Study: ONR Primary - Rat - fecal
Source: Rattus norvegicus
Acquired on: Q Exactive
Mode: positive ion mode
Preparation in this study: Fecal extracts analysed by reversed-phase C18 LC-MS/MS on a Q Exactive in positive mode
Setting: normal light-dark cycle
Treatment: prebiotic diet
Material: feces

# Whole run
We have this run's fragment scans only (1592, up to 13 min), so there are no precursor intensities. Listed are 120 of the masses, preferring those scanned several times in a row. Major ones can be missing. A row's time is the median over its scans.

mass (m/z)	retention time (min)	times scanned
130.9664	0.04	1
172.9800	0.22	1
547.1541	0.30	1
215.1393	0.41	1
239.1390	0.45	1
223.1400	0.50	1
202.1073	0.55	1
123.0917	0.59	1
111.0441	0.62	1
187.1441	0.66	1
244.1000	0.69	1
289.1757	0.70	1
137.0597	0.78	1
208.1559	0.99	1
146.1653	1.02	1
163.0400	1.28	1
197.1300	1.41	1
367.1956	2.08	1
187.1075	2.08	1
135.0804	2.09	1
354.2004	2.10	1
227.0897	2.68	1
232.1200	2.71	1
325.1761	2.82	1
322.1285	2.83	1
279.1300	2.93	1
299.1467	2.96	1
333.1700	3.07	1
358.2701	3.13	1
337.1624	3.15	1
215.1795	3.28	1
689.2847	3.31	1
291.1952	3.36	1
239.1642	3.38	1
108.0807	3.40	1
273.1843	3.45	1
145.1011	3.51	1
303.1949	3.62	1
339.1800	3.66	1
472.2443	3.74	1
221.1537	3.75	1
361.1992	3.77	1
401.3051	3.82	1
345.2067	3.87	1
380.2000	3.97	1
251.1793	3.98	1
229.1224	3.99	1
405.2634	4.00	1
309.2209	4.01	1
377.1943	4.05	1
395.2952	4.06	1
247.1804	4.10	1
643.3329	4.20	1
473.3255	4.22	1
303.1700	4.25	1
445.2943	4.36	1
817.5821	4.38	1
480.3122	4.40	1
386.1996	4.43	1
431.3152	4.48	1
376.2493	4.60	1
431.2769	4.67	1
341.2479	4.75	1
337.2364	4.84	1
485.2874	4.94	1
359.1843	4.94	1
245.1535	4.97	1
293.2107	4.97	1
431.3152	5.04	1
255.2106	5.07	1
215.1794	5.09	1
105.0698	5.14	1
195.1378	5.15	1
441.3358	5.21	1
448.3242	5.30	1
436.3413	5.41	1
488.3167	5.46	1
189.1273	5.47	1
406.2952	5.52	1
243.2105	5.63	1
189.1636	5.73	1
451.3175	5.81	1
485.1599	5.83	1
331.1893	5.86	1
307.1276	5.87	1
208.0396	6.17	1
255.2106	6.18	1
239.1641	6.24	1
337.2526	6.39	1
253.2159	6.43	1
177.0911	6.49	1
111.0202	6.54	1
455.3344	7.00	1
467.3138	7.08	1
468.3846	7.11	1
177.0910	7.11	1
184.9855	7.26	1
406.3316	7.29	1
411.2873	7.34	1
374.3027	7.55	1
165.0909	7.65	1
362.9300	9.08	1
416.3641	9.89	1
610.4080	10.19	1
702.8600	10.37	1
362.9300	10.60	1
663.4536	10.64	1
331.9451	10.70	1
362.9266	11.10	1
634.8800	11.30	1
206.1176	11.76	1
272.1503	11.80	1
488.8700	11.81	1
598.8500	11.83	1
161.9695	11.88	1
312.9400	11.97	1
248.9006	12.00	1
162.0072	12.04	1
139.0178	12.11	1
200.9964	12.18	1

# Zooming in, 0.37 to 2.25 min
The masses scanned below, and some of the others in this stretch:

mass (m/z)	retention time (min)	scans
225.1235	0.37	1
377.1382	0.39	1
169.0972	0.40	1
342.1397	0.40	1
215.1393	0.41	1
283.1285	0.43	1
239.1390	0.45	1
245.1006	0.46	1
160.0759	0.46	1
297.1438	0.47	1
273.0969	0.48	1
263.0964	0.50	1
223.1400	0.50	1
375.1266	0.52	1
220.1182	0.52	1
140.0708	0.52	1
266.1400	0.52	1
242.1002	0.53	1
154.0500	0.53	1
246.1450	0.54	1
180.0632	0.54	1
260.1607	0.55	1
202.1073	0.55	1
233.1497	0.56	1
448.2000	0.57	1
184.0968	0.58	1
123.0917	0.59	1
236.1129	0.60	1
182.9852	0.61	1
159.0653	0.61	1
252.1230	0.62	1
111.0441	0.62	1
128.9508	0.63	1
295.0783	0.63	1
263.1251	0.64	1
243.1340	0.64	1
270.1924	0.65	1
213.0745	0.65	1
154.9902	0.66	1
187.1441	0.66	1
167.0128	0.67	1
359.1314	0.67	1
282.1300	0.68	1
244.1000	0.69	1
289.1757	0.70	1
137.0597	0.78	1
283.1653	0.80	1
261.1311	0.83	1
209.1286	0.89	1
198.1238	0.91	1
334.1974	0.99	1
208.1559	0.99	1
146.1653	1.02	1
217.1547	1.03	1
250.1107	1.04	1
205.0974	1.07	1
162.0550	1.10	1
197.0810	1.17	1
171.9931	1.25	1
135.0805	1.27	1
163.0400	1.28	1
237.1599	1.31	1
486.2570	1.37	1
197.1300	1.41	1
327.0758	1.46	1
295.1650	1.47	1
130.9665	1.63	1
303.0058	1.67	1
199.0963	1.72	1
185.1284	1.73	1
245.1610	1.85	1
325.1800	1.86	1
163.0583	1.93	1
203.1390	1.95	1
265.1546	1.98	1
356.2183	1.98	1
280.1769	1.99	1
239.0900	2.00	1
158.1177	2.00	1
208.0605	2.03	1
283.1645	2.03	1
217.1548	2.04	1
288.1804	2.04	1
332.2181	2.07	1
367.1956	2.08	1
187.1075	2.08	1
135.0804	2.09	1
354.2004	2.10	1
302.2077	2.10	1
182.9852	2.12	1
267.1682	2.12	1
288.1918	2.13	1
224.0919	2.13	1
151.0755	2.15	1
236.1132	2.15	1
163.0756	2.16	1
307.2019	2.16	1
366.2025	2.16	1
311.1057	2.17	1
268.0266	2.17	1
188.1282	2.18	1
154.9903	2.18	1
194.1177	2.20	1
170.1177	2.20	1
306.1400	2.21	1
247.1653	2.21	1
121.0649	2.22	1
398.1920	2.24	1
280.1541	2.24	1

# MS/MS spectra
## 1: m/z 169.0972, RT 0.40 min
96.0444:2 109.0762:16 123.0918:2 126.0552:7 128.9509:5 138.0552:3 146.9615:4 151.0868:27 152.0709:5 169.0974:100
The ion is C8H13N2O2+.
Assigned peaks: 96.0444 C5H6NO+ | 109.0762 C6H9N2+ | 123.0918 C7H11N2+ | 126.0552 C6H8NO2+ | 138.0552 C7H8NO2+ | 151.0868 C8H11N2O+ | 152.0709 C8H10NO2+ | 169.0974 precursor

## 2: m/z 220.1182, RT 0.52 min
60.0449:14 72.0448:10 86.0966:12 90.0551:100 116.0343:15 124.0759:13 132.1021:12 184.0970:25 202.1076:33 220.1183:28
Putatively pantothenic acid (C9H17NO5, [M+H]+): CC(C)(CO)C(O)C(=O)NCCC(=O)O.
Assigned peaks: 72.0448 C3H6NO+ | 86.0966 C5H12N+ | 90.0551 C3H8NO2+ | 116.0343 C4H6NO3+ (piece *C(=O)NCCC(=O)O) | 124.0759 C7H10NO+ | 184.0970 C9H14NO3+ | 202.1076 C9H16NO4+ | 220.1183 precursor

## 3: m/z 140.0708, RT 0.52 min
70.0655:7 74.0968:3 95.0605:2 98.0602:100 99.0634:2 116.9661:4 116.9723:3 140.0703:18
The ion is C7H10NO2+.
Possible structures for C7H11NO3 [M+H-H2O]+ (probability): 2-oxo-1-pyrrolidinepropionate, O=C(O)CCN1CCCC1=O: 44% | something else: 56%
Assigned peaks: 70.0655 C4H8N+ | 98.0602 C5H8NO+ | 140.0703 precursor

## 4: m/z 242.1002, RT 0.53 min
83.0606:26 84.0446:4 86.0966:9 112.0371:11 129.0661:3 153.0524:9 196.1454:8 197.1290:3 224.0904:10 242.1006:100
Appears at about the same time as scan 2, and the two masses fit one molecule, C9H17NO5, as [M+H]+ there and [M+Na]+ here. [M+Na]+ of C9H17NO5, probably pantothenic acid, CC(C)(CO)C(O)C(=O)NCCC(=O)O.
Possible structures for C9H17NO5 [M+Na]+ (probability): pantothenic acid, CC(C)(CO)C(O)C(=O)NCCC(=O)O: 85% | something else: 15%
Assigned peaks: 84.0446 C4H6NO+ | 86.0966 C5H12N+ | 112.0371 C3H7NNaO2+ | 153.0524 C6H10NaO3+ | 224.0904 C9H15NNaO4+ | 242.1006 precursor

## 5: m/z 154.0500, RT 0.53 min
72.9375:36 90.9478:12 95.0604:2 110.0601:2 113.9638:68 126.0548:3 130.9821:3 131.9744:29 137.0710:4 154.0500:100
Reads as inorganic or metal-containing ion.

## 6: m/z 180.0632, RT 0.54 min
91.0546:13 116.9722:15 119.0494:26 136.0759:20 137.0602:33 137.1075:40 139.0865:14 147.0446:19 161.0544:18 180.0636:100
The ion is C7H11NNaO3+. This ion alone may not settle the call.

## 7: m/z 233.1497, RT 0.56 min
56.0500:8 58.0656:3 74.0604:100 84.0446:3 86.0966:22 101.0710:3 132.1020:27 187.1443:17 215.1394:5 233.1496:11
C10H21N2O4+; most likely C10H20N2O4 as [M+H]+. No structure assigned. Class: Carboxylic acids and derivatives.
Assigned peaks: 56.0500 C3H6N+ | 74.0604 C3H8NO+ | 86.0966 C5H12N+ | 132.1020 C6H14NO2+ | 187.1443 C9H19N2O2+ | 215.1394 C10H19N2O3+ | 233.1496 precursor

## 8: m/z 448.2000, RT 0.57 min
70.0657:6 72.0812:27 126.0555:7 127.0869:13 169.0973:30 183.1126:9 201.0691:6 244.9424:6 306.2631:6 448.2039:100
Small ions: 127.0869 C6H11N2O+, 126.0555 C6H8NO2+, 72.0812 C4H10N+, 70.0657 C4H8N+.

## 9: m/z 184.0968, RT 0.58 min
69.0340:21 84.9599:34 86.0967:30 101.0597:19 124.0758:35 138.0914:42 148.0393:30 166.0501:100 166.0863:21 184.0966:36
The ion is C9H14NO3+.
Assigned peaks: 69.0340 C4H5O+ | 86.0967 C5H12N+ | 101.0597 C5H9O2+ | 124.0758 C7H10NO+ | 138.0914 C8H12NO+ | 166.0863 C9H12NO2+ | 184.0966 precursor

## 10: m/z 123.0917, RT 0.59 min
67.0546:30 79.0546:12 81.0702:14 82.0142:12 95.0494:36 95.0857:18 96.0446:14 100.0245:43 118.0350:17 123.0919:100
Best ion formula, uncertain: C7H11N2+. This scan alone may not settle the call.

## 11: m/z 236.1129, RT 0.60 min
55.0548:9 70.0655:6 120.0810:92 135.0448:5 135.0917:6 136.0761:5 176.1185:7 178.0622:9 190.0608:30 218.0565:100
Best ion formula, uncertain: C9H18NO6+. This scan alone may not settle the call.

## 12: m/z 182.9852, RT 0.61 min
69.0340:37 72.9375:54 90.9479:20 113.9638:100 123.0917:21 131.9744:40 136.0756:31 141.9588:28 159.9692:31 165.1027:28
Likely iron adduct ion: FeC5H7N2O2+.

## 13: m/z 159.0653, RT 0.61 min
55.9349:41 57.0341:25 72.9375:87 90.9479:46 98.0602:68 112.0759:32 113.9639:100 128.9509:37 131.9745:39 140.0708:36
Small ions: 98.0602 C5H8NO+, 57.0341 C3H5O+.

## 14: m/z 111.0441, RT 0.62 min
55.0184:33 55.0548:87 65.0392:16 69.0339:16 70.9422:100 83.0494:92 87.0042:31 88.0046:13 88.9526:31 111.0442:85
Neutral losses: CO to 83.0494, C2H2O to 69.0339, CH2O2 to 65.0392. Small ions: 83.0494 C5H7O+, 69.0339 C4H5O+, 65.0392 C5H5+, 55.0548 C4H7+, 55.0184 C3H3O+.

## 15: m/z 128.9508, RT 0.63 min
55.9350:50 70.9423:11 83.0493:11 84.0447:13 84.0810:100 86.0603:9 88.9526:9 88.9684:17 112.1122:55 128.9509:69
No confident match or formula.

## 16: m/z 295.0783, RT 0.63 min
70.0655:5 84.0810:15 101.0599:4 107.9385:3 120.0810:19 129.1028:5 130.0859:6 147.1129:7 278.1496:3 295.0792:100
Small ions: 101.0599 C5H9O2+, 84.0810 C5H10N+, 70.0655 C4H8N+. Tentative formulas, best first: C10H19N2O4S2+, score 0.28.

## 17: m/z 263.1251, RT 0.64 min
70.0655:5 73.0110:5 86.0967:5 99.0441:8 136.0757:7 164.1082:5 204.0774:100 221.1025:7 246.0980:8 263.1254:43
Small ions: 99.0441 C5H7O2+.

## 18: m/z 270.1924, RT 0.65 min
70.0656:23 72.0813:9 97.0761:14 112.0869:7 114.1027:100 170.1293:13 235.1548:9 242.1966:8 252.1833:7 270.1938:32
Best ion formula, uncertain: C12H24N5O2+.
Assigned peaks: 70.0656 C4H8N+ | 72.0813 C4H10N+ | 97.0761 C5H9N2+ | 112.0869 C5H10N3+ | 114.1027 C5H12N3+ | 170.1293 C8H16N3O+ | 235.1548 C12H19N4O+ | 252.1833 C12H22N5O+ | 270.1938 precursor

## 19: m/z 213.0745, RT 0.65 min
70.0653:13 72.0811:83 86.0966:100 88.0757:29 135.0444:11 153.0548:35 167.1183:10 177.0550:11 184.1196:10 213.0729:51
Neutral losses: C2H4O2 to 153.0548. Small ions: 153.0548 C8H9O3+, 70.0653 C4H8N+.

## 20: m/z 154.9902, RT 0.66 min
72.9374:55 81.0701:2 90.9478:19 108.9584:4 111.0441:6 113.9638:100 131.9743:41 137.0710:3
Reads as inorganic or metal-containing ion.

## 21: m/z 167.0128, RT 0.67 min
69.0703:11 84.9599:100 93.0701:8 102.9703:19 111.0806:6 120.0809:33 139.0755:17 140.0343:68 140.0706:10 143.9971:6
Reads as inorganic or metal-containing ion. This scan alone may not settle the call.

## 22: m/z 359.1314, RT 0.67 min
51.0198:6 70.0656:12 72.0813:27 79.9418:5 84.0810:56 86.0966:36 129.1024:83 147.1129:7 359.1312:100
Small ions: 147.1129 C6H15N2O2+, 129.1024 C6H13N2O+, 86.0966 C5H12N+, 84.0810 C5H10N+, 72.0813 C4H10N+, 70.0656 C4H8N+.

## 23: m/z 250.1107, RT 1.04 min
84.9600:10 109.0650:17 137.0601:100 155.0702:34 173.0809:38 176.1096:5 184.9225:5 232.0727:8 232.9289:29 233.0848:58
C10H20NO4S+; most likely C10H16O4S as [M+NH4]+. No structure assigned.
Assigned peaks: 109.0650 C7H9O+ | 137.0601 C8H9O2+ | 155.0702 C8H11O3+ | 173.0809 C8H13O4+ | 233.0848 C10H17O4S+

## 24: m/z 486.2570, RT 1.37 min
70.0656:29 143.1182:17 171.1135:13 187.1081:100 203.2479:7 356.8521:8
C21H36N5O8+; most likely C21H35N5O8 as [M+H]+. No structure assigned.
Assigned peaks: 70.0656 C4H8N+ | 143.1182 C7H15N2O+ | 171.1135 C8H15N2O2+ | 187.1081 C8H15N2O3+

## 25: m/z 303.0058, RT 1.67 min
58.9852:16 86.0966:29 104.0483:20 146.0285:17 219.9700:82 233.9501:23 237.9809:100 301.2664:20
Reads as inorganic or metal-containing ion.

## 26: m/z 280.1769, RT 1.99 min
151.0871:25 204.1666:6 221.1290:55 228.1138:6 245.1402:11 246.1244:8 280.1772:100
Neutral losses: H2O + NH3 to 245.1402. Small ions: 151.0871 C8H11N2O+. Tentative formulas, best first: C13H22N5O2+, score 0.38.

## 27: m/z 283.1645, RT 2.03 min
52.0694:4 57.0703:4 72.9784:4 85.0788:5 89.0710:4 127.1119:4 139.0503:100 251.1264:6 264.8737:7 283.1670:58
Small ions: 139.0503 C6H7N2O2+. Tentative formulas, best first: C14H23N2O4+, score 0.19.

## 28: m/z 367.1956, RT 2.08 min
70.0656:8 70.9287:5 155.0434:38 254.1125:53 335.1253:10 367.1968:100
C15H28N4NaO5+; most likely C15H28N4O5 as [M+Na]+. No structure assigned. This scan alone may not settle the call.
Assigned peaks: 70.0656 C4H8N+ | 155.0434 C4H8N2NaO3+ | 367.1968 precursor

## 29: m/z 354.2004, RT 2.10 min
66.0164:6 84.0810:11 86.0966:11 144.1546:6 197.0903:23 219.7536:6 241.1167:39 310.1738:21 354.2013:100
C15H29N3NaO5+; most likely C15H29N3O5 as [M+Na]+. No structure assigned.
Assigned peaks: 84.0810 C5H10N+ | 86.0966 C5H12N+ | 197.0903 C7H14N2NaO3+ | 241.1167 C9H18N2NaO4+ | 310.1738 C13H25N3NaO4+ | 354.2013 precursor

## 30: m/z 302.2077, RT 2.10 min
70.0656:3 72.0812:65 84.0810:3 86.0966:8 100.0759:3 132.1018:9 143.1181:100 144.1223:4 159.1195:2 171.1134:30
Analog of H-Leu-Ile-OH (CCC(C)C(NC(=O)C(N)CC(C)C)C(=O)O); mass difference +57.0215, +C2H3NO. Likely C14H27N3O4, observed as [M+H]+. Treat the relationship as a lead only.
Assigned peaks: 70.0656 C4H8N+ | 72.0812 C4H10N+ | 84.0810 C5H10N+ | 86.0966 C5H12N+ | 132.1018 C6H14NO2+ | 143.1181 C7H15N2O+

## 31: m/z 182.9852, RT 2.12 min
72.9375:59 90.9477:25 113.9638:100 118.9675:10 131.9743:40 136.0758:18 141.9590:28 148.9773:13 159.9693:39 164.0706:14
Reads as inorganic or metal-containing ion.

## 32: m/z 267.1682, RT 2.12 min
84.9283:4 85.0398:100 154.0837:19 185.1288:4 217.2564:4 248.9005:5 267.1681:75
C12H24N2NaO3+; most likely C12H24N2O3 as [M+Na]+. No structure assigned. This ion alone may not settle the call.
Assigned peaks: 85.0398 C3H5N2O+ | 154.0837 C6H13NNaO2+ | 185.1288 C9H17N2O2+ | 267.1681 precursor

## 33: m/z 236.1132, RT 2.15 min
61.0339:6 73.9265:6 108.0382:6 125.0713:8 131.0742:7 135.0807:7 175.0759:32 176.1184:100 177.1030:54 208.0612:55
Small ions: 125.0713 C6H9N2O+.

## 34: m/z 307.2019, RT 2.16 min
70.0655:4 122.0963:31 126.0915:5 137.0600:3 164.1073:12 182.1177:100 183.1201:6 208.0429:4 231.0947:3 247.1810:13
Best ion formula, uncertain: C17H27N2O3+.
Assigned peaks: 122.0963 C8H12N+ | 126.0915 C7H12NO+ | 164.1073 C10H14NO+ | 182.1177 C10H16NO2+ | 247.1810 C15H23N2O+

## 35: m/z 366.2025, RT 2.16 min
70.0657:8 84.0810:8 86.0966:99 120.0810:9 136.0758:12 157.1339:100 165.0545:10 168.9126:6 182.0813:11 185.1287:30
C18H28N3O5+; most likely C18H27N3O5 as [M+H]+. No structure assigned.
Possible structures for C18H27N3O5 [M+H]+ (probability): Ile-Ala-Tyr, CCC(C)C(N)C(=O)NC(C)C(=O)NC(Cc1ccc(O)cc1)C(=O)O: 17% | Ala-Ile-Tyr, CCC(C)C(NC(=O)C(C)N)C(=O)NC(Cc1ccc(O)cc1)C(=O)O: 10% | Leu-Ala-Tyr, CC(C)CC(N)C(=O)NC(C)C(=O)NC(Cc1ccc(O)cc1)C(=O)O: 6% | something else: 67%
Assigned peaks: 70.0657 C4H8N+ | 84.0810 C5H10N+ | 86.0966 C5H12N+ | 120.0810 C8H10N+ | 136.0758 C8H10NO+ | 157.1339 C8H17N2O+ | 165.0545 C9H9O3+ | 182.0813 C9H12NO3+ | 185.1287 C9H17N2O2+

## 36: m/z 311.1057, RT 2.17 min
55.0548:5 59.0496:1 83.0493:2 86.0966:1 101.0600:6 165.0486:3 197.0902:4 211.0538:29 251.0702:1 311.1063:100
Neutral losses: C6H10O4 to 165.0486. Tentative formulas, best first: C14H19N2O4S+, score 0.65. If right, neutral C14H18N2O4S, [M+H]+. Assuming C14H19N2O4S+: assigned ions: 211.0538 C9H11N2O2S+, 165.0486 C8H9N2S+, 101.0600 C5H9O2+, 83.0493 C5H7O+, 55.0548 C4H7+.

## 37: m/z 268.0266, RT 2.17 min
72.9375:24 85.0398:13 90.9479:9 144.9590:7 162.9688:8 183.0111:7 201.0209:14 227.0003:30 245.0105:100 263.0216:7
Likely iron adduct ion: FeC10H14NO4+.

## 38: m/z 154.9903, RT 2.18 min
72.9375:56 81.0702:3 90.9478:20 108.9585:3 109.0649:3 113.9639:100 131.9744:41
Reads as inorganic or metal-containing ion.

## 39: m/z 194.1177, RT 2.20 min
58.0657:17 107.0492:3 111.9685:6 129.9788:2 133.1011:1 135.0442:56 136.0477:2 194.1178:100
[M]+ of C11H16NO2; a weak lead is (4-carboxyphenyl)methyl-trimethylazanium, C[N+](C)(C)Cc1ccc(C(=O)O)cc1 or something close to it.
Possible structures for C11H16NO2 [M]+ (probability): (4-carboxyphenyl)methyl-trimethylazanium, C[N+](C)(C)Cc1ccc(C(=O)O)cc1: 48% | (3-carboxyphenyl)methyl-trimethylazanium, C[N+](C)(C)Cc1cccc(C(=O)O)c1: 6% | something else: 46%
Assigned peaks: 58.0657 C3H8N+ | 107.0492 C7H7O+ | 135.0442 C8H7O2+ | 194.1178 precursor

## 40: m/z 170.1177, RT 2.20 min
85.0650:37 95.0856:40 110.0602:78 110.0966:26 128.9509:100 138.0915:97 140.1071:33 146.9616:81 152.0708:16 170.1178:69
C9H16NO2+; most likely C9H15NO2 as [M+H]+. No structure assigned.
Assigned peaks: 85.0650 C5H9O+ | 95.0856 C7H11+ | 110.0602 C6H8NO+ | 110.0966 C7H12N+ | 138.0915 C8H12NO+ | 140.1071 C8H14NO+ | 170.1178 precursor

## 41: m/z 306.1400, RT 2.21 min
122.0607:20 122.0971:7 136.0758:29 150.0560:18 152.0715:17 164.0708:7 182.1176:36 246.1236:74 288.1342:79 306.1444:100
No confident match or formula.

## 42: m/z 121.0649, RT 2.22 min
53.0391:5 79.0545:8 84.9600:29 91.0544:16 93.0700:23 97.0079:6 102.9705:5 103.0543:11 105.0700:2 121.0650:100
The ion is C8H9O+.
Assigned peaks: 53.0391 C4H5+ | 79.0545 C6H7+ | 91.0544 C7H7+ | 93.0700 C7H9+ | 103.0543 C8H7+ | 121.0650 precursor

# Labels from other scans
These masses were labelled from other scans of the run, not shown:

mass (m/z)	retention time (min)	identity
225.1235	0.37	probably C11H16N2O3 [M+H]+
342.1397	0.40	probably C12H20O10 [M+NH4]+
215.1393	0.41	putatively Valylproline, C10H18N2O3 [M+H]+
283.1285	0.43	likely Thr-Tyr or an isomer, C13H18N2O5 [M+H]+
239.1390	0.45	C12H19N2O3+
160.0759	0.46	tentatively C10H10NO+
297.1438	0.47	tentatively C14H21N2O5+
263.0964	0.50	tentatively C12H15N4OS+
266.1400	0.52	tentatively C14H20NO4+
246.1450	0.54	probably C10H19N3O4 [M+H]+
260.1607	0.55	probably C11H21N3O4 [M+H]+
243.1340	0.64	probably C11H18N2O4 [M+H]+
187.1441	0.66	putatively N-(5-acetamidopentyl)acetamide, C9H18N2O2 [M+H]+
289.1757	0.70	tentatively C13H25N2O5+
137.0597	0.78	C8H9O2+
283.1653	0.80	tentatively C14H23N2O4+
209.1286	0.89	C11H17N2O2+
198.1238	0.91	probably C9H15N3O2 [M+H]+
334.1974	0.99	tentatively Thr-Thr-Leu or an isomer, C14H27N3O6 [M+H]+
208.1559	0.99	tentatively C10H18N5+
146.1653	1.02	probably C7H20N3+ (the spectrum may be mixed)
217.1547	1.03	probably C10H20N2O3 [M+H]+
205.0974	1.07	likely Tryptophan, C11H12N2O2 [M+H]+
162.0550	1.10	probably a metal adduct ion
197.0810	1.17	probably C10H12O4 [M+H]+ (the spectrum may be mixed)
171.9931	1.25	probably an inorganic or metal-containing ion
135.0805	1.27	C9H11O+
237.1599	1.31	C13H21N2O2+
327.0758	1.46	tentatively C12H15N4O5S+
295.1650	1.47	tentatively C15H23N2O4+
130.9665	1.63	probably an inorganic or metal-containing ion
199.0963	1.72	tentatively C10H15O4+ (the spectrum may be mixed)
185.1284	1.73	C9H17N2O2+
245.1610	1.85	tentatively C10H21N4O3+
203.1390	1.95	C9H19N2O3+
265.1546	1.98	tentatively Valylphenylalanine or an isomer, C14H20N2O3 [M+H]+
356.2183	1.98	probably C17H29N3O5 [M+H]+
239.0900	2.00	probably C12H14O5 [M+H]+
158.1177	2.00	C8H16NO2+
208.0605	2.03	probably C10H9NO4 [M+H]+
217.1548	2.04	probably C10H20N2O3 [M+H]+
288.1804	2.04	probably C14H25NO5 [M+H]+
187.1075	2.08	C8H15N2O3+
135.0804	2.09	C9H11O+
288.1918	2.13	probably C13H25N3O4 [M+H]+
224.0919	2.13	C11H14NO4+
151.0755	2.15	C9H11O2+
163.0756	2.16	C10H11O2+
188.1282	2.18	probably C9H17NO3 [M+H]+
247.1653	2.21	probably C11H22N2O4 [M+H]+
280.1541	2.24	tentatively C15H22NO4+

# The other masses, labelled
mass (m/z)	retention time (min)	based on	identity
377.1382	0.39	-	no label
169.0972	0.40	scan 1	C8H13N2O2+
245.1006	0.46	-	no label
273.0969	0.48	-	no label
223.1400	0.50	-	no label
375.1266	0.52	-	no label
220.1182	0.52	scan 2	putatively pantothenic acid, C9H17NO5 [M+H]+
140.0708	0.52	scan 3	C7H10NO2+
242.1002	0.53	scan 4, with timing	probably [M+Na]+ of the molecule that gives 220.1182 (putatively pantothenic acid)
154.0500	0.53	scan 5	probably an inorganic or metal-containing ion
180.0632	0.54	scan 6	probably C7H11NNaO3+
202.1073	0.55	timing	probably [M+H-H2O]+ of the molecule that gives 220.1182 (putatively pantothenic acid)
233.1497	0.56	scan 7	probably C10H20N2O4 [M+H]+
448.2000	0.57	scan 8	no label
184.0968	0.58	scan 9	C9H14NO3+
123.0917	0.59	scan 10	tentatively C7H11N2+
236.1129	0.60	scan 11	tentatively C9H18NO6+
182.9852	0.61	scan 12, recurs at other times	probably an iron adduct ion (perhaps background, or a peak's tail)
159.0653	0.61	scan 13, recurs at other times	no label (perhaps background, or a peak's tail)
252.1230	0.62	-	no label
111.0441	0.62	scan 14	no label
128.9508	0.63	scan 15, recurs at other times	no label (perhaps background, or a peak's tail)
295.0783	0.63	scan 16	no label
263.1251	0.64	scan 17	no label
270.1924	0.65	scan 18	tentatively C12H24N5O2+
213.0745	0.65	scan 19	no label
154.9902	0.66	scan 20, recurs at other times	probably an inorganic or metal-containing ion (perhaps background, or a peak's tail)
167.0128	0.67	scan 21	probably an inorganic or metal-containing ion
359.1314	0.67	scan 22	no label
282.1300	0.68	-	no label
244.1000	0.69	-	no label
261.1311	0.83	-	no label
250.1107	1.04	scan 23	probably C10H16O4S [M+NH4]+
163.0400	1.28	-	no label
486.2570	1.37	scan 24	probably C21H35N5O8 [M+H]+
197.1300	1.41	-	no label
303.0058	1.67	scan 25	probably an inorganic or metal-containing ion
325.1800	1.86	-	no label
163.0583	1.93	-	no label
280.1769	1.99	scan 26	no label
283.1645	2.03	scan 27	no label
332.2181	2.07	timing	probably [M+H]+ of the molecule that gives 354.2004 (C15H29N3O5)
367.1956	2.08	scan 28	probably C15H28N4O5 [M+Na]+
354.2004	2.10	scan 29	probably C15H29N3O5 [M+Na]+
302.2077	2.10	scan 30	probably C14H27N3O4 [M+H]+
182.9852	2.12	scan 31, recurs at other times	probably an inorganic or metal-containing ion (perhaps background, or a peak's tail)
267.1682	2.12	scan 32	probably C12H24N2O3 [M+Na]+
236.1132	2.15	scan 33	no label
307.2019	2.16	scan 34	tentatively C17H27N2O3+
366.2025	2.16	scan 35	probably C18H27N3O5 [M+H]+
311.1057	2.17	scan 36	no label
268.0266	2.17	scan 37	probably an iron adduct ion
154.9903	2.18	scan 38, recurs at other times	probably an inorganic or metal-containing ion (perhaps background, or a peak's tail)
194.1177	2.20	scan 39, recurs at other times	tentatively (4-carboxyphenyl)methyl-trimethylazanium or an isomer, C11H16NO2 [M]+, usually a lab contaminant (perhaps background, or a peak's tail)
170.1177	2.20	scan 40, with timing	probably [M+H-H2O]+ of the molecule that gives 188.1282 (C9H17NO3)
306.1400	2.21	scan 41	no label
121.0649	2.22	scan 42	C8H9O+
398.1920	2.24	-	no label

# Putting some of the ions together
- At 0.52 min, 3 masses probably come from one molecule, putatively pantothenic acid (C9H17NO5): 220.1182 [M+H]+, 242.1002 [M+Na]+ and 202.1073 [M+H-H2O]+.
- At 2.10 min, 2 masses probably come from one molecule, C15H29N3O5: 354.2004 [M+Na]+ and 332.2181 [M+H]+.
- At 2.18 min, 2 masses probably come from one molecule, C9H17NO3: 188.1282 [M+H]+ and 170.1177 [M+H-H2O]+.